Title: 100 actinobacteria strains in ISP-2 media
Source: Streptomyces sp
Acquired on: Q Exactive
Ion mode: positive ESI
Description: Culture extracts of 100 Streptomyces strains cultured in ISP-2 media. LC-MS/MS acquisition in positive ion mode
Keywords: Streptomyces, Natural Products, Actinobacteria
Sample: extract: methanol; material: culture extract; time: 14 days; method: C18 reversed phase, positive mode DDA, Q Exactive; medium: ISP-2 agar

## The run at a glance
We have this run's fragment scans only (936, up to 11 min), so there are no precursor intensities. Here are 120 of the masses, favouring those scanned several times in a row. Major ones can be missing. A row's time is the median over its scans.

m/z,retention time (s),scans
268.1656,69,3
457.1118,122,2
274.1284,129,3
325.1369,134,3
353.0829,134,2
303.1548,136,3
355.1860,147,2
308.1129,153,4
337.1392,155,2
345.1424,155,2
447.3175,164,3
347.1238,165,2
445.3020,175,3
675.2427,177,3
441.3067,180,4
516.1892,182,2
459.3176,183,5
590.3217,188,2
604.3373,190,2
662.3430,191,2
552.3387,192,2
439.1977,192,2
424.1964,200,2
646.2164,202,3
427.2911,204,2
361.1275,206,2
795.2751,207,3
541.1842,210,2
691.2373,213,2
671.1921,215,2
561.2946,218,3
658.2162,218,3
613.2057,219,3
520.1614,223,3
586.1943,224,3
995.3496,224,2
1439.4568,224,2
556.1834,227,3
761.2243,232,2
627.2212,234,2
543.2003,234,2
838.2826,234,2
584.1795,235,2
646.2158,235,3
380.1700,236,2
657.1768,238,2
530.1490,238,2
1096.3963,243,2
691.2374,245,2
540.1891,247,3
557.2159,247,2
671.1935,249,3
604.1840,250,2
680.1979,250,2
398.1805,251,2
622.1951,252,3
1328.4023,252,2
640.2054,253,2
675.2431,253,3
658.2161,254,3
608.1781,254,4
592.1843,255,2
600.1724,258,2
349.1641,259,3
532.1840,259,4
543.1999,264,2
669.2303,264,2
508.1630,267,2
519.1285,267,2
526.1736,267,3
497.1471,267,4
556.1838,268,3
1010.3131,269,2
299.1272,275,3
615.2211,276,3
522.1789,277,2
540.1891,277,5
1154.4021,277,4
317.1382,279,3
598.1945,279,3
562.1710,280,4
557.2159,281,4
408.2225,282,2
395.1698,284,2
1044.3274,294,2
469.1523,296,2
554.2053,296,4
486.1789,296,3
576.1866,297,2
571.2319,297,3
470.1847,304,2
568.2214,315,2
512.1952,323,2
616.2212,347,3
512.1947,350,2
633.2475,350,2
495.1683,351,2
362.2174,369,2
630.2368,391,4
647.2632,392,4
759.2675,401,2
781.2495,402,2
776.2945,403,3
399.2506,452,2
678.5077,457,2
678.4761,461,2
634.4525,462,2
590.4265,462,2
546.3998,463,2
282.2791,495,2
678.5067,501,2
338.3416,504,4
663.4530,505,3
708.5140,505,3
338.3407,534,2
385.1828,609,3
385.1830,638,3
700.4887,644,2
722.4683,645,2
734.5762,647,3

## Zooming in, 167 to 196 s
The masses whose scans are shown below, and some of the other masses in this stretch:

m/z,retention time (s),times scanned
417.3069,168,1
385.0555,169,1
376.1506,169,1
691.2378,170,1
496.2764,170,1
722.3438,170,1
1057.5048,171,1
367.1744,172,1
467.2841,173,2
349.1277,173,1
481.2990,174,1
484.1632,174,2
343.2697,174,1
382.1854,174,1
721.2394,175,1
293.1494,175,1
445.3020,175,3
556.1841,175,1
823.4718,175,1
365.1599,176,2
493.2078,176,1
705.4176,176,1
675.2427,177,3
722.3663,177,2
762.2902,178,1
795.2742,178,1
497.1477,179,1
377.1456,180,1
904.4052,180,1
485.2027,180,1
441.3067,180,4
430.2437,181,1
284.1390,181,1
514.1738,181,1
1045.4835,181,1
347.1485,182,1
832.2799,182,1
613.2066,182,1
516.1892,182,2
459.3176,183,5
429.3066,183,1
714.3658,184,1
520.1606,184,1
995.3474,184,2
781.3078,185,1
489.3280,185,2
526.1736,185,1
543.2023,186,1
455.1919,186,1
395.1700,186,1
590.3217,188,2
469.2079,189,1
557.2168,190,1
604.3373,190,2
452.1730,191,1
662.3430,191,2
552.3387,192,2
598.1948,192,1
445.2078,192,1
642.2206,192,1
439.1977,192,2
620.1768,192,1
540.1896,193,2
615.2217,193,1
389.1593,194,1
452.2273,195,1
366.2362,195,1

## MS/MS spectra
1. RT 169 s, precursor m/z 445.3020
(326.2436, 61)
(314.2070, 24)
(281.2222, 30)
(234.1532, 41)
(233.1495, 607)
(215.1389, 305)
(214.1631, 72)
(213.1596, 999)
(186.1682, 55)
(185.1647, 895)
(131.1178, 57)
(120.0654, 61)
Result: Likely formula C21H40N4O6 ([M+H]+, ion C21H41N4O6+).
Fragment ions:
120.0654 C4H10NO3+
131.1178 C6H15N2O+
185.1647 C10H21N2O+
213.1596 C11H21N2O2+
215.1389 C10H19N2O3+
233.1495 C10H21N2O4+
326.2436 C17H32N3O3+

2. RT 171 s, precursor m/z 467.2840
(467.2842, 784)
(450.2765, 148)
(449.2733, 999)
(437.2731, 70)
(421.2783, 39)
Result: Appears at about the same time as scan 1, and the two masses fit one molecule, C21H40N4O6, as [M+H]+ there and [M+Na]+ here. That would make the ion C21H40N4NaO6+.
Fragment ions:
437.2731 C20H38N4NaO5+ loss of CH2O
449.2733 C21H38N4NaO5+ loss of H2O
467.2842 C21H40N4NaO6+ (precursor)

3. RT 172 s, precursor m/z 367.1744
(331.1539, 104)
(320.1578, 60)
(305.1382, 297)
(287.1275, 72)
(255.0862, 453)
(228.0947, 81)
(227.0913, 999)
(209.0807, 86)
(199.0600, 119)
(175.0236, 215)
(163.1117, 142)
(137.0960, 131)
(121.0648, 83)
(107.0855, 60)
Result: Tentative composition C19H27O7+.
Fragment ions:
107.0855 C8H11+
121.0648 C8H9O+
137.0960 C9H13O+
163.1117 C11H15O+
175.0236 C6H7O6+
199.0600 C9H11O5+
209.0807 C11H13O4+
227.0913 C11H15O5+
255.0862 C12H15O6+
287.1275 C17H19O4+
305.1382 C17H21O5+ loss of C2H6O2
331.1539 C19H23O5+ loss of 2 H2O

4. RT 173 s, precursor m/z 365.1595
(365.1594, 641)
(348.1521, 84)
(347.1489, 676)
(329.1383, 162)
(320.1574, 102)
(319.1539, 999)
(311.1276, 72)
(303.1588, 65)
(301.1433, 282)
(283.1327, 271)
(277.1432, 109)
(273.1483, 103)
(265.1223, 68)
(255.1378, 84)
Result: Likely formula C19H24O7 ([M+H]+, ion C19H25O7+).
Ranked candidates for C19H24O7 [M+H]+:
7% Abybetaomicin K, CC1CC(C)C(O)=C2C(=O)OC34CC(C)C5OC23C(C1=O)C(O)C4C5O
7% Nagilactone B, CC(C)c1oc(=O)cc2c1C(O)C1OC(=O)C3(C)CC(O)C(O)C2(C)C13
4% 6alpha-hydroxyeurycomalactone, CC1=CC(=O)C(O)C2(C)C1C(O)C(=O)C1(C)C3C(=O)OC(C3C)C(O)C12
82% none of these
Fragment ions:
255.1378 C17H19O2+
265.1223 C18H17O2+
273.1483 C17H21O3+ loss of C2H4O4
277.1432 C16H21O4+ loss of C3H4O3
283.1327 C18H19O3+
301.1433 C18H21O4+ loss of CH2O2 + H2O
303.1588 C18H23O4+ loss of CH2O3
311.1276 C19H19O4+ loss of 3 H2O
319.1539 C18H23O5+ loss of CH2O2
329.1383 C19H21O5+ loss of 2 H2O
347.1489 C19H23O6+ loss of H2O
365.1594 C19H25O7+ (precursor)

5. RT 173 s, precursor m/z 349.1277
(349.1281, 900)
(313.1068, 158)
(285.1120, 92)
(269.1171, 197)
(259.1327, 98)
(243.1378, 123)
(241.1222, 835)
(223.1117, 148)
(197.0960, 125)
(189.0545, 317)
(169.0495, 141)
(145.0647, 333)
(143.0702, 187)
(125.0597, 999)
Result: Composition C18H21O7+; not identified further.
Fragment ions:
125.0597 C7H9O2+
143.0702 C7H11O3+
145.0647 C10H9O+
169.0495 C8H9O4+
189.0545 C11H9O3+
197.0960 C14H13O+
223.1117 C16H15O+
241.1222 C16H17O2+
243.1378 C16H19O2+
259.1327 C16H19O3+ loss of C2H2O4
269.1171 C17H17O3+ loss of CH4O4
285.1120 C17H17O4+ loss of CH2O2 + H2O
313.1068 C18H17O5+ loss of 2 H2O
349.1281 C18H21O7+ (precursor)

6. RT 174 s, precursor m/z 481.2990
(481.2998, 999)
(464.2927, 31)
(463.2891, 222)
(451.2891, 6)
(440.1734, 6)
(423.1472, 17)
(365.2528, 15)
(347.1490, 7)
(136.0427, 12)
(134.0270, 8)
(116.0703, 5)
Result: Likely formula C22H42N4O6 ([M+Na]+, ion C22H42N4NaO6+). This ion alone may not settle the call.
Fragment ions:
463.2891 C22H40N4NaO5+ loss of H2O
481.2998 C22H42N4NaO6+ (precursor)

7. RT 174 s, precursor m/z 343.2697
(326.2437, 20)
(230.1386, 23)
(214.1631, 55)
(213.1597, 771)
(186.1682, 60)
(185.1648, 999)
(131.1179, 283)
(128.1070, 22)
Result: Composition C17H35N4O3+; not identified further. Class: Polypeptides.
Fragment ions:
131.1179 C6H15N2O+
185.1648 C10H21N2O+
213.1597 C11H21N2O2+

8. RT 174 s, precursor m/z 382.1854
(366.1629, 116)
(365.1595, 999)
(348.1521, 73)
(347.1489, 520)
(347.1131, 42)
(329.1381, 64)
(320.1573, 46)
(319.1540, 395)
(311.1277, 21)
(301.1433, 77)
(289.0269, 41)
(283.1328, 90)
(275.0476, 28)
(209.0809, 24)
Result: Comes out with scan 4, and together they fit one molecule, C19H24O7, as [M+H]+ there and [M+NH4]+ here. So this ion is probably C19H28NO7+.
Ranked candidates for C19H24O7 [M+NH4]+:
7% Neoabyssomicin A2, CC1CCC(=O)C2C(=O)OC34CC(C)C(C)(OC3=O)C(O)C4C2CC1=O
7% abyssomicin 4, CC1CCC(=O)C2=C3OC4(C)C(C)CC3(OC2=O)C(C(O)CC1=O)C4O
6% Nagilactone B, CC(C)c1oc(=O)cc2c1C(O)C1OC(=O)C3(C)CC(O)C(O)C2(C)C13
5% 6alpha-hydroxyeurycomalactone, CC1=CC(=O)C(O)C2(C)C1C(O)C(=O)C1(C)C3C(=O)OC(C3C)C(O)C12
4% Abybetaomicin K, CC1CC(C)C(O)=C2C(=O)OC34CC(C)C5OC23C(C1=O)C(O)C4C5O
71% none of these
Fragment ions:
283.1328 C18H19O3+
301.1433 C18H21O4+
319.1540 C18H23O5+ loss of CH5NO2
329.1381 C19H21O5+ loss of 2 H2O + NH3
347.1489 C19H23O6+ loss of H2O + NH3
365.1595 C19H25O7+ loss of NH3

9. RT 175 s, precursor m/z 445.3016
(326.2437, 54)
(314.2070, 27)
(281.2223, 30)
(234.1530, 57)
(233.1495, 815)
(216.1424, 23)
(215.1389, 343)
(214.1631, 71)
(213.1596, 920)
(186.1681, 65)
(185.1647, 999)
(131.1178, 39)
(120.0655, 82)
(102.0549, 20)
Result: Likely formula C21H40N4O6 ([M+H]+, ion C21H41N4O6+).
Fragment ions:
120.0655 C4H10NO3+
185.1647 C10H21N2O+
213.1596 C11H21N2O2+
215.1389 C10H19N2O3+
233.1495 C10H21N2O4+
326.2437 C17H32N3O3+

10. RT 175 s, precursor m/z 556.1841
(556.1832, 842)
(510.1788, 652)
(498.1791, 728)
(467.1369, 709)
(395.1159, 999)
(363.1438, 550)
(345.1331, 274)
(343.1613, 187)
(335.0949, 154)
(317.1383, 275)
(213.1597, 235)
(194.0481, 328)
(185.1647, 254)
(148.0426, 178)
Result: Mass differences fit CH2O2 to 510.1788.

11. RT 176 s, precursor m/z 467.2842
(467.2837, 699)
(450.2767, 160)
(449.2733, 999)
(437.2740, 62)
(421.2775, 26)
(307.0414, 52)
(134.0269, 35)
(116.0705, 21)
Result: Comes out with scan 1, and together they fit one molecule, C21H40N4O6, as [M+H]+ there and [M+Na]+ here. So this ion is probably C21H40N4NaO6+.
Fragment ions:
437.2740 C20H38N4NaO5+ loss of CH2O
449.2733 C21H38N4NaO5+ loss of H2O
467.2837 C21H40N4NaO6+ (precursor)

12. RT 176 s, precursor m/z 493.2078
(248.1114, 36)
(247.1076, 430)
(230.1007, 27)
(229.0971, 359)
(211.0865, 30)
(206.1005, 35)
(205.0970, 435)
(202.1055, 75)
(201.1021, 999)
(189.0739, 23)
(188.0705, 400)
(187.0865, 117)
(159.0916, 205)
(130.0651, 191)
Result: Composition C26H29N4O6+; not identified further.
Fragment ions:
130.0651 C9H8N+
159.0916 C10H11N2+
187.0865 C11H11N2O+
188.0705 C11H10NO2+
201.1021 C12H13N2O+
205.0970 C11H13N2O2+
229.0971 C13H13N2O2+
247.1076 C13H15N2O3+

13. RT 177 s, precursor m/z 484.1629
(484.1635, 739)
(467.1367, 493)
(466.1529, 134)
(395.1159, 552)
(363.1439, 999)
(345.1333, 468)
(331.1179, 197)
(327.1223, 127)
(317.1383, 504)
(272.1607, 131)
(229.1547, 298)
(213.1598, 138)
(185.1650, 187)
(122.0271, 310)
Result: Likely formula C22H29NO9S ([M+H]+, ion C22H30NO9S+).
Fragment ions:
122.0271 C3H8NO2S+
327.1223 C19H19O5+
331.1179 C18H19O6+
395.1159 C19H23O7S+ loss of C3H7NO2
466.1529 C22H28NO8S+ loss of H2O
467.1367 C22H27O9S+ loss of NH3
484.1635 C22H30NO9S+ (precursor)

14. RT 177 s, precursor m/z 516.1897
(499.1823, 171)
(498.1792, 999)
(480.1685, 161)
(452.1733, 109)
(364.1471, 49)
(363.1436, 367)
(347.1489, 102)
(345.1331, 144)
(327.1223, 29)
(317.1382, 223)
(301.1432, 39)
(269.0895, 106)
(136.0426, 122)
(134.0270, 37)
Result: Tentative composition C26H31ClN3O6+.
Fragment ions:
269.0895 C9H18ClN2O5+
347.1489 C19H23O6+
452.1733 C25H27ClN3O3+ loss of CH2O2 + H2O
480.1685 C26H27ClN3O4+ loss of 2 H2O
498.1792 C26H29ClN3O5+ loss of H2O

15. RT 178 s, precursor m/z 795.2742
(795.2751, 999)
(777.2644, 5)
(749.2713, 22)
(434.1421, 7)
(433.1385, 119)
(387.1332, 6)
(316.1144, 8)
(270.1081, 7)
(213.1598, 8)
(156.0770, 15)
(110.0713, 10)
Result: Mass differences fit CH2O2 to 749.2713. Low-mass fragments fit 110.0713 C5H8N3+.

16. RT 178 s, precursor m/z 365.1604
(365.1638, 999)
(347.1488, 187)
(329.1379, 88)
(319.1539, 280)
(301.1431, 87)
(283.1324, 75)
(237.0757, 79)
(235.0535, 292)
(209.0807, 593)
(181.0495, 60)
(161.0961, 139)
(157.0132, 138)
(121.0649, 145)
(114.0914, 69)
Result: Formula candidates: C16H27N2NaO4P+, score 0.09. Mass differences fit H2O to 347.1488, 2 H2O to 329.1379, CH2O2 to 319.1539, CH2O2 + H2O to 301.1431. Low-mass fragments fit 121.0649 C8H9O+, 114.0914 C6H12NO+.

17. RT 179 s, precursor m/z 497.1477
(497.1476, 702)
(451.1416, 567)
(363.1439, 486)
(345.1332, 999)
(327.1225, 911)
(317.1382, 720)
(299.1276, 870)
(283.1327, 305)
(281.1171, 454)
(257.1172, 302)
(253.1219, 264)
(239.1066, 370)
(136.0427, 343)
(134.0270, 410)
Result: Mass differences fit CH2O2 to 451.1416.

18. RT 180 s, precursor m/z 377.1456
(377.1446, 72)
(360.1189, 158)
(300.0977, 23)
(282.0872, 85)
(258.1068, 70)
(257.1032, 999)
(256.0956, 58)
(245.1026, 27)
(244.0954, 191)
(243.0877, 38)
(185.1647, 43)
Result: Composition C17H21N4O6+; not identified further.
Fragment ions:
282.0872 C15H12N3O3+
360.1189 C17H18N3O6+ loss of NH3
377.1446 C17H21N4O6+ (precursor)

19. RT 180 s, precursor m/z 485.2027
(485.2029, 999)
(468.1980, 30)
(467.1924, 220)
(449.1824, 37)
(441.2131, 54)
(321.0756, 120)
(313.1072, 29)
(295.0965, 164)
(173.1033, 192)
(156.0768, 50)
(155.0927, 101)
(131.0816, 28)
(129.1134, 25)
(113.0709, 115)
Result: Tentative composition C24H29N4O7+. This scan alone may not settle the call.
Fragment ions:
113.0709 C5H9N2O+
129.1134 C5H13N4+
131.0816 C5H11N2O2+
155.0927 C6H11N4O+
156.0768 C6H10N3O2+
173.1033 C6H13N4O2+
295.0965 C18H15O4+
313.1072 C18H17O5+
321.0756 C19H13O5+
441.2131 C23H29N4O5+ loss of CO2
449.1824 C24H25N4O5+ loss of 2 H2O
467.1924 C24H27N4O6+ loss of H2O
485.2029 C24H29N4O7+ (precursor)

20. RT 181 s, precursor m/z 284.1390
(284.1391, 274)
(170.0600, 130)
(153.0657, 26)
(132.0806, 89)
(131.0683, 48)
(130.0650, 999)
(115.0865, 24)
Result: cyclo(L-Trp-L-Pro), C16H17N3O2, [M+H]+, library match (level 2). SMILES O=C1NC(Cc2c[nH]c3ccccc23)C(=O)N2CCCC12 A positional isomer or stereoisomer could give the same spectrum.
Fragment ions:
115.0865 C5H11N2O+
130.0650 C9H8N+ indolylmethyl (quinolinium)
132.0806 C9H10N+ (*Cc1c[nH]c2ccccc12)
153.0657 C7H9N2O2+ (*C1NC(=O)C2CCCN2C1=O)
170.0600 C11H8NO+
284.1391 C16H18N3O2+ (precursor)

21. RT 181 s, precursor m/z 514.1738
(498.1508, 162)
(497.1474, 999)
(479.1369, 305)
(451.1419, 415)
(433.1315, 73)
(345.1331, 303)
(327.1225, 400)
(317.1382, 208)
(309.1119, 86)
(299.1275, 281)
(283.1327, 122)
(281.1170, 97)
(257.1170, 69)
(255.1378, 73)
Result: Tentative composition C26H29ClN3O6+.
Fragment ions:
255.1378 C17H19O2+
257.1170 C16H17O3+
281.1170 C18H17O3+
283.1327 C18H19O3+
299.1275 C18H19O4+
309.1119 C19H17O4+
327.1225 C19H19O5+
433.1315 C25H22ClN2O3+
451.1419 C25H24ClN2O4+ loss of CH5NO2
479.1369 C26H24ClN2O5+ loss of H2O + NH3
497.1474 C26H26ClN2O6+ loss of NH3

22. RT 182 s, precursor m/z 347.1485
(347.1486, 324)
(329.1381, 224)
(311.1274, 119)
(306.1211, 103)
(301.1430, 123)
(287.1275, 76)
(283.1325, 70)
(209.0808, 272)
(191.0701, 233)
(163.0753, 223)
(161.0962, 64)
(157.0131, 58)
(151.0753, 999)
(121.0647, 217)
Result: Composition C19H23O6+; not identified further.
Fragment ions:
121.0647 C8H9O+
151.0753 C9H11O2+
157.0131 C6H5O5+
161.0962 C11H13O+
163.0753 C10H11O2+
191.0701 C11H11O3+
209.0808 C11H13O4+
283.1325 C18H19O3+ loss of CH2O2 + H2O
287.1275 C17H19O4+ loss of C2H4O2
301.1430 C18H21O4+ loss of CH2O2
311.1274 C19H19O4+ loss of 2 H2O
329.1381 C19H21O5+ loss of H2O
347.1486 C19H23O6+ (precursor)

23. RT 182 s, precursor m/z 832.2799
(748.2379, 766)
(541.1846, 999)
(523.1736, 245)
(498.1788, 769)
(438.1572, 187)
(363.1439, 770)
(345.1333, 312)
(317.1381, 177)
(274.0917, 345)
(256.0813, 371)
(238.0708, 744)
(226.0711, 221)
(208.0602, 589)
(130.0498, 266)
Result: Low-mass fragments fit 130.0498 C5H8NO3+.

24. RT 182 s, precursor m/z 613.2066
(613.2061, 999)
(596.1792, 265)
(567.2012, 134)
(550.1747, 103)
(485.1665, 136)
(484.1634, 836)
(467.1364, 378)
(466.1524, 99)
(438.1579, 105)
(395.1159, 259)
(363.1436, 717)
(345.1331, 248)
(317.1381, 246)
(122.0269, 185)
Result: Mass differences fit NH3 to 596.1792, CH2O2 to 567.2012, C5H7NO3 to 484.1634.

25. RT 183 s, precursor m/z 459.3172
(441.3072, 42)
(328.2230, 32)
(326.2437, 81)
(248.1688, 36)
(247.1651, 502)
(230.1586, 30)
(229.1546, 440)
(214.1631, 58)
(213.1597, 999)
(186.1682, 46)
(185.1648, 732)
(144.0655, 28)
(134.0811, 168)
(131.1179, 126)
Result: Likely formula C22H42N4O6 ([M+H]+, ion C22H43N4O6+).
Fragment ions:
131.1179 C6H15N2O+
134.0811 C5H12NO3+
185.1648 C10H21N2O+
213.1597 C11H21N2O2+
229.1546 C11H21N2O3+
247.1651 C11H23N2O4+
326.2437 C17H32N3O3+
441.3072 C22H41N4O5+ loss of H2O

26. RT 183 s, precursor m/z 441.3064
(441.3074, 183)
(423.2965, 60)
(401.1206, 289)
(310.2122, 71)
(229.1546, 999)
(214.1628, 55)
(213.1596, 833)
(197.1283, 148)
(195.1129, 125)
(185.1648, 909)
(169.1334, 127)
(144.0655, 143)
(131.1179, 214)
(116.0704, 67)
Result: Comes out with scan 25, and together they fit one molecule, C22H42N4O6, as [M+H]+ there and [M+H-H2O]+ here. That would make the ion C22H41N4O5+.
Fragment ions:
116.0704 C5H10NO2+
131.1179 C6H15N2O+
144.0655 C6H10NO3+
169.1334 C9H17N2O+
185.1648 C10H21N2O+
195.1129 C10H15N2O2+
197.1283 C10H17N2O2+
213.1596 C11H21N2O2+
229.1546 C11H21N2O3+
310.2122 C16H28N3O3+
423.2965 C22H39N4O4+ loss of H2O
441.3074 C22H41N4O5+ (precursor)

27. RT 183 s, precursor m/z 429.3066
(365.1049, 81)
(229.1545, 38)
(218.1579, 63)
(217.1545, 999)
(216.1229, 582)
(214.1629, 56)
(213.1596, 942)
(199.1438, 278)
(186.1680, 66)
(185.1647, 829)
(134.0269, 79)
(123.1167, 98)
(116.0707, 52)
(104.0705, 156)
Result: Likely formula C21H40N4O5 ([M+H]+, ion C21H41N4O5+).
Fragment ions:
104.0705 C4H10NO2+
116.0707 C5H10NO2+
123.1167 C9H15+
185.1647 C10H21N2O+
199.1438 C10H19N2O2+
213.1596 C11H21N2O2+
216.1229 C10H18NO4+
217.1545 C10H21N2O3+

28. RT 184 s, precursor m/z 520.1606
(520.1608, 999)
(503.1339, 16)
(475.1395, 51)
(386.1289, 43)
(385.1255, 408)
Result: Likely formula C23H31NO9S ([M+Na]+, ion C23H31NNaO9S+). This ion alone may not settle the call.
Fragment ions:
385.1255 C19H22NaO7+
475.1395 C22H28NaO8S+ loss of CH3NO
520.1608 C23H31NNaO9S+ (precursor)

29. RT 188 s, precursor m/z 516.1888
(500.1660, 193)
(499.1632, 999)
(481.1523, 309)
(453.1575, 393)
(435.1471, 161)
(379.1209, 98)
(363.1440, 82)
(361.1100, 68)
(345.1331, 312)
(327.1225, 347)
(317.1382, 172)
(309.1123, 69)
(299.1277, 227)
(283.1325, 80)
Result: Tentative composition C26H31ClN3O6+. This scan alone may not settle the call.
Fragment ions:
283.1325 C18H19O3+
299.1277 C18H19O4+
309.1123 C19H17O4+
327.1225 C19H19O5+
379.1209 C22H20ClN2O2+
435.1471 C25H24ClN2O3+
453.1575 C25H26ClN2O4+ loss of CH5NO2
481.1523 C26H26ClN2O5+ loss of H2O + NH3
499.1632 C26H28ClN2O6+ loss of NH3

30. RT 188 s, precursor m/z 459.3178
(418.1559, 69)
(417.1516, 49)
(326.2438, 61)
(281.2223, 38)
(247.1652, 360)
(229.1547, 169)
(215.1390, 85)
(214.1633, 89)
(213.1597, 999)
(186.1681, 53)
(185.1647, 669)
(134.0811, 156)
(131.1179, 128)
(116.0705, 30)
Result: Likely formula C22H42N4O6 ([M+H]+, ion C22H43N4O6+).
Fragment ions:
131.1179 C6H15N2O+
134.0811 C5H12NO3+
185.1647 C10H21N2O+
213.1597 C11H21N2O2+
215.1390 C10H19N2O3+
229.1547 C11H21N2O3+
247.1652 C11H23N2O4+
326.2438 C17H32N3O3+

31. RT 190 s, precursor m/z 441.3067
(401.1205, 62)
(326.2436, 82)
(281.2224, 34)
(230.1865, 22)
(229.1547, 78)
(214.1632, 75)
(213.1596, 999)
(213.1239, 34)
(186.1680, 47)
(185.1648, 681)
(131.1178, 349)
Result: Elutes with scan 25, and the two masses fit one molecule, C22H42N4O6, as [M+H]+ there and [M+H-H2O]+ here. So this ion is probably C22H41N4O5+.
Fragment ions:
131.1178 C6H15N2O+
185.1648 C10H21N2O+
213.1596 C11H21N2O2+
229.1547 C11H21N2O3+
326.2436 C17H32N3O3+

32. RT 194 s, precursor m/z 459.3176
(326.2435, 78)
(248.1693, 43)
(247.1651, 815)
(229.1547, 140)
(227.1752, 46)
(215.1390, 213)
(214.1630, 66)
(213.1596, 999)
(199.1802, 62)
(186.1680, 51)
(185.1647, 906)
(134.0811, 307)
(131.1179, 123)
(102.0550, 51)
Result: Likely formula C22H42N4O6 ([M+H]+, ion C22H43N4O6+).
Fragment ions:
102.0550 C4H8NO2+
131.1179 C6H15N2O+
134.0811 C5H12NO3+
185.1647 C10H21N2O+
199.1802 C11H23N2O+
213.1596 C11H21N2O2+
215.1390 C10H19N2O3+
227.1752 C12H23N2O2+
229.1547 C11H21N2O3+
247.1651 C11H23N2O4+
326.2435 C17H32N3O3+

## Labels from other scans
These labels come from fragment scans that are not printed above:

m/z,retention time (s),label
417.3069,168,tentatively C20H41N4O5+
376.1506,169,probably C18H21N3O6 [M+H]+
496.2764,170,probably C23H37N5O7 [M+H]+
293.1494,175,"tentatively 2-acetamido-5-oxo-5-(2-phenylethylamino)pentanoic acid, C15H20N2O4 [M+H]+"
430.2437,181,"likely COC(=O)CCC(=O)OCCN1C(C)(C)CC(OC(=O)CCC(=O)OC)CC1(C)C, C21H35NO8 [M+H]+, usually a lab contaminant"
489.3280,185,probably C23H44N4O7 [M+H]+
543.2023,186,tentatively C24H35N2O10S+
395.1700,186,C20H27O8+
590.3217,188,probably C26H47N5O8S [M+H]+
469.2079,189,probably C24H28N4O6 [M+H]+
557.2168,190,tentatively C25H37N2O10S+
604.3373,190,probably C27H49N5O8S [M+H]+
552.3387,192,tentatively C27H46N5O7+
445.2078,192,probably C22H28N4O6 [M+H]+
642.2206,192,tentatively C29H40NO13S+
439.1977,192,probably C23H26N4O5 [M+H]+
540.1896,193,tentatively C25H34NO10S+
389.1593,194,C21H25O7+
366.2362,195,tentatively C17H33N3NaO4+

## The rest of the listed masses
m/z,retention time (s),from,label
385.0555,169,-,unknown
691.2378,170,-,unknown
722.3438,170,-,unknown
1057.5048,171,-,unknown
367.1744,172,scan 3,tentatively C19H27O7+
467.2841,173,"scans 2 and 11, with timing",probably [M+Na]+ of the molecule that gives 445.3020 (C21H40N4O6)
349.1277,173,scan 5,C18H21O7+
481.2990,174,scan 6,probably C22H42N4O6 [M+Na]+
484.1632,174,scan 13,probably C22H29NO9S [M+H]+
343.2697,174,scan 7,C17H35N4O3+
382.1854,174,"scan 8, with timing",probably [M+NH4]+ of the molecule that gives 365.1599 (C19H24O7)
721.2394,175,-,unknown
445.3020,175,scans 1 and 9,probably C21H40N4O6 [M+H]+
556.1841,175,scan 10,unknown
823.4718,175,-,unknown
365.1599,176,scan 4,probably C19H24O7 [M+H]+
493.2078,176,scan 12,C26H29N4O6+
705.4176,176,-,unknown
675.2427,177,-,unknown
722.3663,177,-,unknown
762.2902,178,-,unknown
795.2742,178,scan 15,unknown
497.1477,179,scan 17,unknown
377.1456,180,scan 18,C17H21N4O6+
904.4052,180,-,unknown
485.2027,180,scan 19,tentatively C24H29N4O7+
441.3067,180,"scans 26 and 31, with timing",probably [M+H-H2O]+ of the molecule that gives 459.3176 (C22H42N4O6)
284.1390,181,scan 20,"putatively cyclo(L-Trp-L-Pro), C16H17N3O2 [M+H]+"
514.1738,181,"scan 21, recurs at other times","tentatively C26H29ClN3O6+ (perhaps background, or a peak's tail)"
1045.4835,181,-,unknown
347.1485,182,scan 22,C19H23O6+
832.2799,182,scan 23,unknown
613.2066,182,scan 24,unknown
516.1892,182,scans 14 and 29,tentatively C26H31ClN3O6+
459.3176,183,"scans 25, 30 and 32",probably C22H42N4O6 [M+H]+
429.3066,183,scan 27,probably C21H40N4O5 [M+H]+
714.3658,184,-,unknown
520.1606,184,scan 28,probably C23H31NO9S [M+Na]+
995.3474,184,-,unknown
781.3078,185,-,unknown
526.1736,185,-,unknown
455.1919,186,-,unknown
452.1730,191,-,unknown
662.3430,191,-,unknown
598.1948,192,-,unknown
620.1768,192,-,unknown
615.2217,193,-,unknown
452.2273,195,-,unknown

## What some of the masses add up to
- At 175 s, 2 masses probably come from one molecule, C21H40N4O6: 445.3020 [M+H]+ and 467.2841 [M+Na]+.
- At 176 s, 2 masses probably come from one molecule, C19H24O7: 365.1599 [M+H]+ and 382.1854 [M+NH4]+.
- At 183 s, 2 masses probably come from one molecule, C22H42N4O6: 459.3176 [M+H]+ and 441.3067 [M+H-H2O]+.